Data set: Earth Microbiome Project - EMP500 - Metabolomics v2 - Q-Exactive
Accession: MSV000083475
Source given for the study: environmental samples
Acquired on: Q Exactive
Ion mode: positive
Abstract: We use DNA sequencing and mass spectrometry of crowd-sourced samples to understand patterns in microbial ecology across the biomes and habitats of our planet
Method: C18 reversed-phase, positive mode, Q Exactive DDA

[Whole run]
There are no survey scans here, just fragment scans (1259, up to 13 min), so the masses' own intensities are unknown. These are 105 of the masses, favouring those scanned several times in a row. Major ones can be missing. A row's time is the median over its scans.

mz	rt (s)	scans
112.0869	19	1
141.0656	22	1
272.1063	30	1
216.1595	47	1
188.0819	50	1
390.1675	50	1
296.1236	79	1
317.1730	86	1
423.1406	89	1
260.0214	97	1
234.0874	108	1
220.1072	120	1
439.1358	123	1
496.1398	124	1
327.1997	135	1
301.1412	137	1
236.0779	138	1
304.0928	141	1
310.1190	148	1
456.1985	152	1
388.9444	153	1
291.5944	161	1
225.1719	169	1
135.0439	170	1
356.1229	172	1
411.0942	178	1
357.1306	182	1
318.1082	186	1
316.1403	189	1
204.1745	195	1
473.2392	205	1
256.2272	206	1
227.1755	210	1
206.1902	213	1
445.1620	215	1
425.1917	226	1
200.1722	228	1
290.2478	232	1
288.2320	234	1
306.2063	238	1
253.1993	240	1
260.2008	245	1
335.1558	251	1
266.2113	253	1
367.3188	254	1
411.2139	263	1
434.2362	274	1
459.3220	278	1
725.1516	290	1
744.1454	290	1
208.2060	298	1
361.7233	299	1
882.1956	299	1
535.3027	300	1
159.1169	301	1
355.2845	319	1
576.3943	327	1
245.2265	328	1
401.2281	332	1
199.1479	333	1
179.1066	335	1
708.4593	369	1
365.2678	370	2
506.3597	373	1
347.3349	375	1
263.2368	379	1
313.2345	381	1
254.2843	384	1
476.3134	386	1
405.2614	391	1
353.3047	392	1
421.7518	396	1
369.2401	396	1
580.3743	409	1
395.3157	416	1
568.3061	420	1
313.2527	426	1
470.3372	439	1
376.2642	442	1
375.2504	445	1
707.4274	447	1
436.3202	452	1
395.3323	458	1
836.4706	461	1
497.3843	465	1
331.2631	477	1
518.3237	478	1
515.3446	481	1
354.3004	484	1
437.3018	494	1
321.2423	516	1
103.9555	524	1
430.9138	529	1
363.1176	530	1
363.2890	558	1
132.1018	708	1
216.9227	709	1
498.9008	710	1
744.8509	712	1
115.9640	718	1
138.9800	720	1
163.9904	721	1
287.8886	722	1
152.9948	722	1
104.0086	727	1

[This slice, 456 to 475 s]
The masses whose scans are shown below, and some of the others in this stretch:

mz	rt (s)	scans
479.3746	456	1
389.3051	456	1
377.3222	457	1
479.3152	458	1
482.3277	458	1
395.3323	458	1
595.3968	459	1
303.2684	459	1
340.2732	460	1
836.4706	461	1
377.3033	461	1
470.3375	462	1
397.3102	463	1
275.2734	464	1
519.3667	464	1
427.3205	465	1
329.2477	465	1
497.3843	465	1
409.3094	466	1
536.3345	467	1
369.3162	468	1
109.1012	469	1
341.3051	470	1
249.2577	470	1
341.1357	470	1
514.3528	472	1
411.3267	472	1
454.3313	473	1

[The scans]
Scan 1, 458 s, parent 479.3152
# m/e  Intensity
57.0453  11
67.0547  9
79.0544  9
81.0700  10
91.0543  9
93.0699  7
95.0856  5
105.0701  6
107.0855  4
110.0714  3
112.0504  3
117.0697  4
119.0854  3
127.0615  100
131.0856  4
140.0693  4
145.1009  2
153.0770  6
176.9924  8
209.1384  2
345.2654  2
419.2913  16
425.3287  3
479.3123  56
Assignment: Ion formula probably C31H43O4+. Another ion of the same compound would help confirm this.

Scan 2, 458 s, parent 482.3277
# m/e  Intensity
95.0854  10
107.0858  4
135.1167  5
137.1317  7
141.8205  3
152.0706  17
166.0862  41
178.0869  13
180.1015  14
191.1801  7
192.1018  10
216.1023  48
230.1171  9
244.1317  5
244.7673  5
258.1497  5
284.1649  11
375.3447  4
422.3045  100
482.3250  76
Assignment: Composition C30H44NO4+; not identified further.
Fragment ions:
95.0854: C7H11+
135.1167: C10H15+
137.1317: C10H17+
152.0706: C8H10NO2+
166.0862: C9H12NO2+
178.0869: C10H12NO2+
180.1015: C10H14NO2+
191.1801: C14H23+
192.1018: C11H14NO2+
216.1023: C13H14NO2+
230.1171: C14H16NO2+
258.1497: C16H20NO2+
284.1649: C18H22NO2+
422.3045: C28H40NO2+ loss of C2H4O2
482.3250: precursor

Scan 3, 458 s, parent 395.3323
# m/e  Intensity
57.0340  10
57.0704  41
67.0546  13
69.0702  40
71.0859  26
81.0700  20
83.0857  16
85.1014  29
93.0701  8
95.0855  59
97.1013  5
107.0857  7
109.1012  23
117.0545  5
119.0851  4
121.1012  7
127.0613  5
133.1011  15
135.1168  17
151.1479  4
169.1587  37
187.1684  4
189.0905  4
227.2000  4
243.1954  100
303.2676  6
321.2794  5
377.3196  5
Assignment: Ion formula probably C28H43O+. This scan alone may not settle the call.
Fragment ions:
57.0340: C3H5O+
57.0704: C4H9+
67.0546: C5H7+
69.0702: C5H9+
71.0859: C5H11+
81.0700: C6H9+
83.0857: C6H11+
85.1014: C6H13+
93.0701: C7H9+
95.0855: C7H11+
97.1013: C7H13+
107.0857: C8H11+
109.1012: C8H13+
119.0851: C9H11+
121.1012: C9H13+
133.1011: C10H13+
135.1168: C10H15+
169.1587: C11H21O+
303.2676: C21H35O+ loss of C7H8
377.3196: C28H41+ loss of H2O

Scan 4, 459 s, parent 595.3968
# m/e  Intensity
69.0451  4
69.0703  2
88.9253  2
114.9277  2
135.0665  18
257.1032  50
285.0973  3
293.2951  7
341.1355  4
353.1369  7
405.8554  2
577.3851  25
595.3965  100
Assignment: Ranked ion formulas (unconfirmed): C33H51N6O4+ 0.39. Losses from the precursor: H2O to 577.3851. Small ions: 135.0665 C6H7N4+, 69.0451 C3H5N2+.

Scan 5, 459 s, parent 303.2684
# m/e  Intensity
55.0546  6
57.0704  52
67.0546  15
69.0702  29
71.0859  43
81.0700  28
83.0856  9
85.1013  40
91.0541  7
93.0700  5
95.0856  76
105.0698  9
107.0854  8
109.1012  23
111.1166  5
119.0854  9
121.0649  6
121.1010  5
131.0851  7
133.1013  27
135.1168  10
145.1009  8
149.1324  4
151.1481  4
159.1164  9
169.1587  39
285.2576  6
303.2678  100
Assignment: Composition C21H35O+; not identified further.
Fragment ions:
55.0546: C4H7+
57.0704: C4H9+
67.0546: C5H7+
69.0702: C5H9+
71.0859: C5H11+
81.0700: C6H9+
83.0856: C6H11+
85.1013: C6H13+
91.0541: C7H7+
93.0700: C7H9+
95.0856: C7H11+
105.0698: C8H9+
107.0854: C8H11+
109.1012: C8H13+
111.1166: C8H15+
119.0854: C9H11+
121.0649: C8H9O+
121.1010: C9H13+
131.0851: C10H11+
133.1013: C10H13+
135.1168: C10H15+
145.1009: C11H13+
149.1324: C11H17+
151.1481: C11H19+
159.1164: C12H15+
169.1587: C11H21O+
285.2576: C21H33+ loss of H2O
303.2678: precursor

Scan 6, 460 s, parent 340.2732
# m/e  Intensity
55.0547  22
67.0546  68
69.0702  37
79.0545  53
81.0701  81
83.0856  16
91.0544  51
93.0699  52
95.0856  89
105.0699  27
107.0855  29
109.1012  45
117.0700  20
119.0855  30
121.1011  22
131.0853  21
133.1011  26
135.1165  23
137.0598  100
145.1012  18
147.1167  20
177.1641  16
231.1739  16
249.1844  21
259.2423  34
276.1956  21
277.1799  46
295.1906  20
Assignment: Small ions: 147.1167 C11H15+, 145.1012 C11H13+, 137.0598 C8H9O2+, 135.1165 C10H15+, 133.1011 C10H13+, 131.0853 C10H11+, 121.1011 C9H13+, 119.0855 C9H11+, 117.0700 C9H9+, 109.1012 C8H13+, 107.0855 C8H11+, 105.0699 C8H9+, 95.0856 C7H11+, 93.0699 C7H9+, 91.0544 C7H7+, 83.0856 C6H11+, 81.0701 C6H9+, 79.0545 C6H7+, 69.0702 C5H9+, 67.0546 C5H7+.

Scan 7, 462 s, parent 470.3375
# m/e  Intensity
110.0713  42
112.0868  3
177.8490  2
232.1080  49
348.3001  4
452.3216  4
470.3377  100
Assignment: Ion C28H44N3O3+, likely [M+H]+ of C28H43N3O3; structure open.
Fragment ions:
110.0713: C5H8N3+
112.0868: C5H10N3+
232.1080: C12H14N3O2+
348.3001: C21H38N3O+
470.3377: precursor
Chance of each structure for C28H43N3O3 [M+H]+:
0.11 CCCCCCCCCCCCCCCC(=O)NC(Cc1cnc[nH]1)C(=O)Oc1ccccc1 (in silico)
0.89 not listed

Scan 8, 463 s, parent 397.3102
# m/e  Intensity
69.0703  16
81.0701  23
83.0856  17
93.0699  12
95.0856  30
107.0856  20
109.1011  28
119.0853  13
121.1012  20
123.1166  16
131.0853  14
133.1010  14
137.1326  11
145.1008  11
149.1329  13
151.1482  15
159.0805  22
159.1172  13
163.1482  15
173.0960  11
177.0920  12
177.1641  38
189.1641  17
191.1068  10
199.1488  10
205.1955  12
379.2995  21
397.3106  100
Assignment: Composition C27H41O2+; not identified further.
Fragment ions:
69.0703: C5H9+
81.0701: C6H9+
83.0856: C6H11+
93.0699: C7H9+
95.0856: C7H11+
107.0856: C8H11+
109.1011: C8H13+
119.0853: C9H11+
121.1012: C9H13+
123.1166: C9H15+
131.0853: C10H11+
133.1010: C10H13+
137.1326: C10H17+
145.1008: C11H13+
149.1329: C11H17+
151.1482: C11H19+
159.0805: C11H11O+
159.1172: C12H15+
163.1482: C12H19+
173.0960: C12H13O+
177.1641: C13H21+
189.1641: C14H21+
191.1068: C12H15O2+
199.1488: C15H19+
205.1955: C15H25+
379.2995: C27H39O+ loss of H2O
397.3106: precursor

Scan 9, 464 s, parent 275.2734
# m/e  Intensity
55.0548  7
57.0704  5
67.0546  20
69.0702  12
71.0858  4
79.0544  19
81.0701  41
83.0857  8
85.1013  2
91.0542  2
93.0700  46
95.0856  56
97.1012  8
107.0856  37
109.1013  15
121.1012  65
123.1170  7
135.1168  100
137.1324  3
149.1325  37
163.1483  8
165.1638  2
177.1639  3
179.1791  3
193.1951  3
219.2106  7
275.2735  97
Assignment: Composition C20H35+; not identified further.
Fragment ions:
55.0548: C4H7+
57.0704: C4H9+
67.0546: C5H7+
69.0702: C5H9+
79.0544: C6H7+
81.0701: C6H9+
83.0857: C6H11+
93.0700: C7H9+
95.0856: C7H11+
97.1012: C7H13+
107.0856: C8H11+
109.1013: C8H13+
121.1012: C9H13+
123.1170: C9H15+
135.1168: C10H15+
149.1325: C11H17+
163.1483: C12H19+
219.2106: C16H27+ loss of C4H8
275.2735: precursor

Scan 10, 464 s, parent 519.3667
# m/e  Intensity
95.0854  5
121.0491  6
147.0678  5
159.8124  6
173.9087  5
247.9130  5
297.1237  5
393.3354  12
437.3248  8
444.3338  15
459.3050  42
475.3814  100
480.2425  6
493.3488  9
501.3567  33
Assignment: Losses from the precursor: H2O to 501.3567, C2H5NO2 to 444.3338.

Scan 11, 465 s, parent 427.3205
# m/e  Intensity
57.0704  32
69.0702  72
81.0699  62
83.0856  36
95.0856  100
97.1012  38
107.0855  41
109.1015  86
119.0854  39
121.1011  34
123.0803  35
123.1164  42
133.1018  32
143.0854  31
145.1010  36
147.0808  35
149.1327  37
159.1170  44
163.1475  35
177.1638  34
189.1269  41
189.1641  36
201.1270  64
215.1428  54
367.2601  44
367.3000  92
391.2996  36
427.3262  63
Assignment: Composition C28H43O3+; not identified further.
Fragment ions:
57.0704: C4H9+
69.0702: C5H9+
81.0699: C6H9+
83.0856: C6H11+
95.0856: C7H11+
97.1012: C7H13+
107.0855: C8H11+
109.1015: C8H13+
119.0854: C9H11+
121.1011: C9H13+
123.0803: C8H11O+
123.1164: C9H15+
133.1018: C10H13+
143.0854: C11H11+
145.1010: C11H13+
147.0808: C10H11O+
149.1327: C11H17+
159.1170: C12H15+
163.1475: C12H19+
177.1638: C13H21+
189.1269: C13H17O+
189.1641: C14H21+
201.1270: C14H17O+
215.1428: C15H19O+
367.3000: C26H39O+ loss of C2H4O2
391.2996: C28H39O+ loss of 2 H2O

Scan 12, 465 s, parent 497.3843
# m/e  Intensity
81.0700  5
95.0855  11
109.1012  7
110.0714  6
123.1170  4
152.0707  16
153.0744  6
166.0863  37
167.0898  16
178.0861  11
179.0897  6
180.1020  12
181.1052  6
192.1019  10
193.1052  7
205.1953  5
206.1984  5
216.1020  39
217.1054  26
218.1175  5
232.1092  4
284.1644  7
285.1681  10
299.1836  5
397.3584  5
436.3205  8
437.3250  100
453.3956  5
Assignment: Small ions: 166.0863 C9H12NO2+, 152.0707 C8H10NO2+, 110.0714 C5H8N3+, 109.1012 C8H13+, 95.0855 C7H11+, 81.0700 C6H9+.

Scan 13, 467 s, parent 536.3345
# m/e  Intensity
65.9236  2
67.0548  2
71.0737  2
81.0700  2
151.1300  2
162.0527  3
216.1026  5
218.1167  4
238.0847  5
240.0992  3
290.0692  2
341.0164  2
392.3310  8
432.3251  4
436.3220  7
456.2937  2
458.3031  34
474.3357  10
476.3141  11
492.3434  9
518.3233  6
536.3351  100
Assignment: Ion formula probably C31H47NNaO5+.
Fragment ions:
67.0548: C5H7+
81.0700: C6H9+
162.0527: C7H9NNaO2+
216.1026: C13H14NO2+
218.1167: C13H16NO2+
238.0847: C13H13NNaO2+
240.0992: C13H15NNaO2+
392.3310: C28H42N+
432.3251: C30H42NO+
436.3220: C29H42NO2+
458.3031: C29H41NNaO2+ loss of C2H6O3
476.3141: C29H43NNaO3+ loss of C2H4O2
492.3434: C30H47NNaO3+ loss of CO2
518.3233: C31H45NNaO4+ loss of H2O
536.3351: precursor
Chance of each structure for C31H47NO5 [M+Na]+:
0.18 CC(=O)OC1CC2(C)C(CC(N)C3C4(C)CCC(O)C(C)C4CCC32C)C1=C(C=CC=C(C)C)C(=O)O
0.14 CC(=O)OC1CC2(C)C(C1=C(C=CC=C(C)C)C(=O)O)C(N)CC1C3(C)CCC(O)C(C)C3CCC12C
0.04 CC(=O)OC1CCC2(C)C(CCC3(C)C2CCC2C4C5(CCC4(C(C)=NO)OC5=O)CCC23C)C1(C)C
0.03 Daphnezomine D, CC(=O)OC1CCC2(C)OC(O)C1(C)C2CCC12C3=[N+]([O-])C4C(CCC45CCCC51)C2CCC3C(C)C
0.61 not listed

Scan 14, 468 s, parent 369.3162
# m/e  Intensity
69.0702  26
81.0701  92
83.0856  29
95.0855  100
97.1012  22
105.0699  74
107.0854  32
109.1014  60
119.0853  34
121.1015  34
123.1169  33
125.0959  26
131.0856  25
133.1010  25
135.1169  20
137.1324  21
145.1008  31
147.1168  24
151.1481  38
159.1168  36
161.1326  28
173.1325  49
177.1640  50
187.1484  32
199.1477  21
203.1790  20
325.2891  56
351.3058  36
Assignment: Ranked ion formulas (unconfirmed): C26H41O+ 0.85. Assuming C26H41O+: peaks explained: 325.2891 C24H37+, 203.1790 C15H23+, 199.1477 C15H19+, 187.1484 C14H19+, 177.1640 C13H21+, 173.1325 C13H17+, 161.1326 C12H17+, 159.1168 C12H15+, 151.1481 C11H19+, 147.1168 C11H15+, 145.1008 C11H13+, 137.1324 C10H17+, 135.1169 C10H15+, 133.1010 C10H13+, 131.0856 C10H11+, 125.0959 C8H13O+, 123.1169 C9H15+, 121.1015 C9H13+, 119.0853 C9H11+, 109.1014 C8H13+, 107.0854 C8H11+, 105.0699 C8H9+, 97.1012 C7H13+, 95.0855 C7H11+, 83.0856 C6H11+, 81.0701 C6H9+, 69.0702 C5H9+. Losses from the precursor: H2O to 351.3058.

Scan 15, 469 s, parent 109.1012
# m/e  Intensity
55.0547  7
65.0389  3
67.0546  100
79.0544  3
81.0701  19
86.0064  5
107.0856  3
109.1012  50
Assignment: Composition C8H13+; not identified further.
Fragment ions:
55.0547: C4H7+ loss of C4H6
67.0546: C5H7+ loss of C3H6
81.0701: C6H9+ loss of C2H4
109.1012: precursor

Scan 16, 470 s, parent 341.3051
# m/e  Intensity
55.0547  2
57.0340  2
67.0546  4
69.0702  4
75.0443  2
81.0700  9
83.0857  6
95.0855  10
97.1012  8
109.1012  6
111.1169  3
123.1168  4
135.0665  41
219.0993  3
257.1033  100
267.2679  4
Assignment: Composition C21H41O3+; not identified further. Some main peaks are unassigned, so the spectrum may be mixed.

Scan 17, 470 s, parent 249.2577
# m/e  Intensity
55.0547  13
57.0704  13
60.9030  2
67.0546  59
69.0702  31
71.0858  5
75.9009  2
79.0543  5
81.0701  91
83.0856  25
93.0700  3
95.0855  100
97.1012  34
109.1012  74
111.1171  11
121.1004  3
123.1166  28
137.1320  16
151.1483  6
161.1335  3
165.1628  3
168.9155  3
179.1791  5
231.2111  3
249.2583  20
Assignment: Composition C18H33+; not identified further.
Fragment ions:
55.0547: C4H7+
57.0704: C4H9+
67.0546: C5H7+
69.0702: C5H9+
71.0858: C5H11+
79.0543: C6H7+
81.0701: C6H9+
83.0856: C6H11+
95.0855: C7H11+
97.1012: C7H13+
109.1012: C8H13+
111.1171: C8H15+
123.1166: C9H15+
137.1320: C10H17+
151.1483: C11H19+ loss of C7H14
179.1791: C13H23+ loss of C5H10
249.2583: precursor

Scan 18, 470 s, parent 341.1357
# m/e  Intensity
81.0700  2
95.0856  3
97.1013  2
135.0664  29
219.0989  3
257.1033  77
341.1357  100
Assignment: Ion C16H17N6O3+, likely [M+H]+ of C16H16N6O3; structure open.
Fragment ions:
135.0664: C6H7N4+
257.1033: C13H13N4O2+ loss of C3H4N2O
341.1357: precursor
Chance of each structure for C16H16N6O3 [M+H]+:
0.13 clathridimine, CN1C(=N)NC(=Nc2nc(Cc3ccc4c(c3)OCO4)cn2C)C1=O
0.05 Cc1noc(CNc2ncc(Cc3ccc4c(c3)OCO4)c(N)n2)n1 (in silico)
0.82 not listed

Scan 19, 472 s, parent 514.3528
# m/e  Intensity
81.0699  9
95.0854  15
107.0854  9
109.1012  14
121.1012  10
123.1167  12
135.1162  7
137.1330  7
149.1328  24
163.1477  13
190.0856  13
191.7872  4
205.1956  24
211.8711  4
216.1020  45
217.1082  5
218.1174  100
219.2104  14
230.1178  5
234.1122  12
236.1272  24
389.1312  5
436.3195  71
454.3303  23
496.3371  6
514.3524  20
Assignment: Composition C31H48NO5+; not identified further.
Fragment ions:
81.0699: C6H9+
95.0854: C7H11+
107.0854: C8H11+
109.1012: C8H13+
121.1012: C9H13+
123.1167: C9H15+
135.1162: C10H15+
137.1330: C10H17+
149.1328: C11H17+
163.1477: C12H19+
190.0856: C11H12NO2+
205.1956: C15H25+
216.1020: C13H14NO2+
218.1174: C13H16NO2+
219.2104: C16H27+
230.1178: C14H16NO2+
234.1122: C13H16NO3+
236.1272: C13H18NO3+
436.3195: C29H42NO2+ loss of C2H6O3
454.3303: C29H44NO3+ loss of C2H4O2
514.3524: precursor

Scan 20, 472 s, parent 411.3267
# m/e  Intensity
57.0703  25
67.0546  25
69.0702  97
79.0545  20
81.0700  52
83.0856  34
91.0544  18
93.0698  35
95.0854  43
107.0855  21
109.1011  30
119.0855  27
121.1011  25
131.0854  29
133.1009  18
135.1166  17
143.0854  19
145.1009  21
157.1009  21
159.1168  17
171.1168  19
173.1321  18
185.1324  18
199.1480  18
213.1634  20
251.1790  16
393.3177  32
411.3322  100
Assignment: Small ions: 173.1321 C13H17+, 171.1168 C13H15+, 159.1168 C12H15+, 157.1009 C12H13+, 145.1009 C11H13+, 143.0854 C11H11+, 135.1166 C10H15+, 133.1009 C10H13+, 131.0854 C10H11+, 121.1011 C9H13+, 119.0855 C9H11+, 109.1011 C8H13+, 107.0855 C8H11+, 95.0854 C7H11+, 93.0698 C7H9+, 91.0544 C7H7+, 83.0856 C6H11+, 81.0700 C6H9+, 79.0545 C6H7+, 69.0702 C5H9+, 67.0546 C5H7+, 57.0703 C4H9+.

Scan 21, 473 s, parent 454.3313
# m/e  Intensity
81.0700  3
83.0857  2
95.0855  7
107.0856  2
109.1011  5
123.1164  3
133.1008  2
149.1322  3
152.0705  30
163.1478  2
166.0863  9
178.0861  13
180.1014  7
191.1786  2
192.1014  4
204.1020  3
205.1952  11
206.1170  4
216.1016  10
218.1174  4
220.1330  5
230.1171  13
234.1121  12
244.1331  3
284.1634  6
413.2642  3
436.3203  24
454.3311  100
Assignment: Composition C29H44NO3+; not identified further.
Fragment ions:
81.0700: C6H9+
83.0857: C6H11+
95.0855: C7H11+
107.0856: C8H11+
109.1011: C8H13+
123.1164: C9H15+
133.1008: C10H13+
149.1322: C11H17+
152.0705: C8H10NO2+
163.1478: C12H19+
166.0863: C9H12NO2+
178.0861: C10H12NO2+
180.1014: C10H14NO2+
191.1786: C14H23+
192.1014: C11H14NO2+
204.1020: C12H14NO2+
205.1952: C15H25+
206.1170: C12H16NO2+
216.1016: C13H14NO2+
218.1174: C13H16NO2+
220.1330: C13H18NO2+
230.1171: C14H16NO2+
234.1121: C13H16NO3+
244.1331: C15H18NO2+
284.1634: C18H22NO2+
436.3203: C29H42NO2+ loss of H2O
454.3311: precursor

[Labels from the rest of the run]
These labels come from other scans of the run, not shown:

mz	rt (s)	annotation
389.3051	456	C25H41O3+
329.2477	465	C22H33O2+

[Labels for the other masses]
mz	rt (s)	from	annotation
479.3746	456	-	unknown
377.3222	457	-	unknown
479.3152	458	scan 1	tentatively C31H43O4+
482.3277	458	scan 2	C30H44NO4+
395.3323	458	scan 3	tentatively C28H43O+
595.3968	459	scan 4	unknown
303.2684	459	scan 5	C21H35O+
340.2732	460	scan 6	unknown
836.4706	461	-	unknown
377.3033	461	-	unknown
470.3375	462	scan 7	probably C28H43N3O3 [M+H]+
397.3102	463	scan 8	C27H41O2+
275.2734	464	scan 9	C20H35+
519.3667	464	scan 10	unknown
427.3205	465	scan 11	C28H43O3+
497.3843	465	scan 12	unknown
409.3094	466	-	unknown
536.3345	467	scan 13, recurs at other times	tentatively C31H47NNaO5+ (perhaps background, or a peak's tail)
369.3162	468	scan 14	unknown
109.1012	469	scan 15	C8H13+
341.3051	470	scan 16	probably C21H41O3+ (the spectrum may be mixed)
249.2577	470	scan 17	C18H33+
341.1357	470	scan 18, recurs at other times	probably C16H16N6O3 [M+H]+ (perhaps background, or a peak's tail)
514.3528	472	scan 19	C31H48NO5+
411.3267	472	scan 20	unknown
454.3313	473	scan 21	C29H44NO3+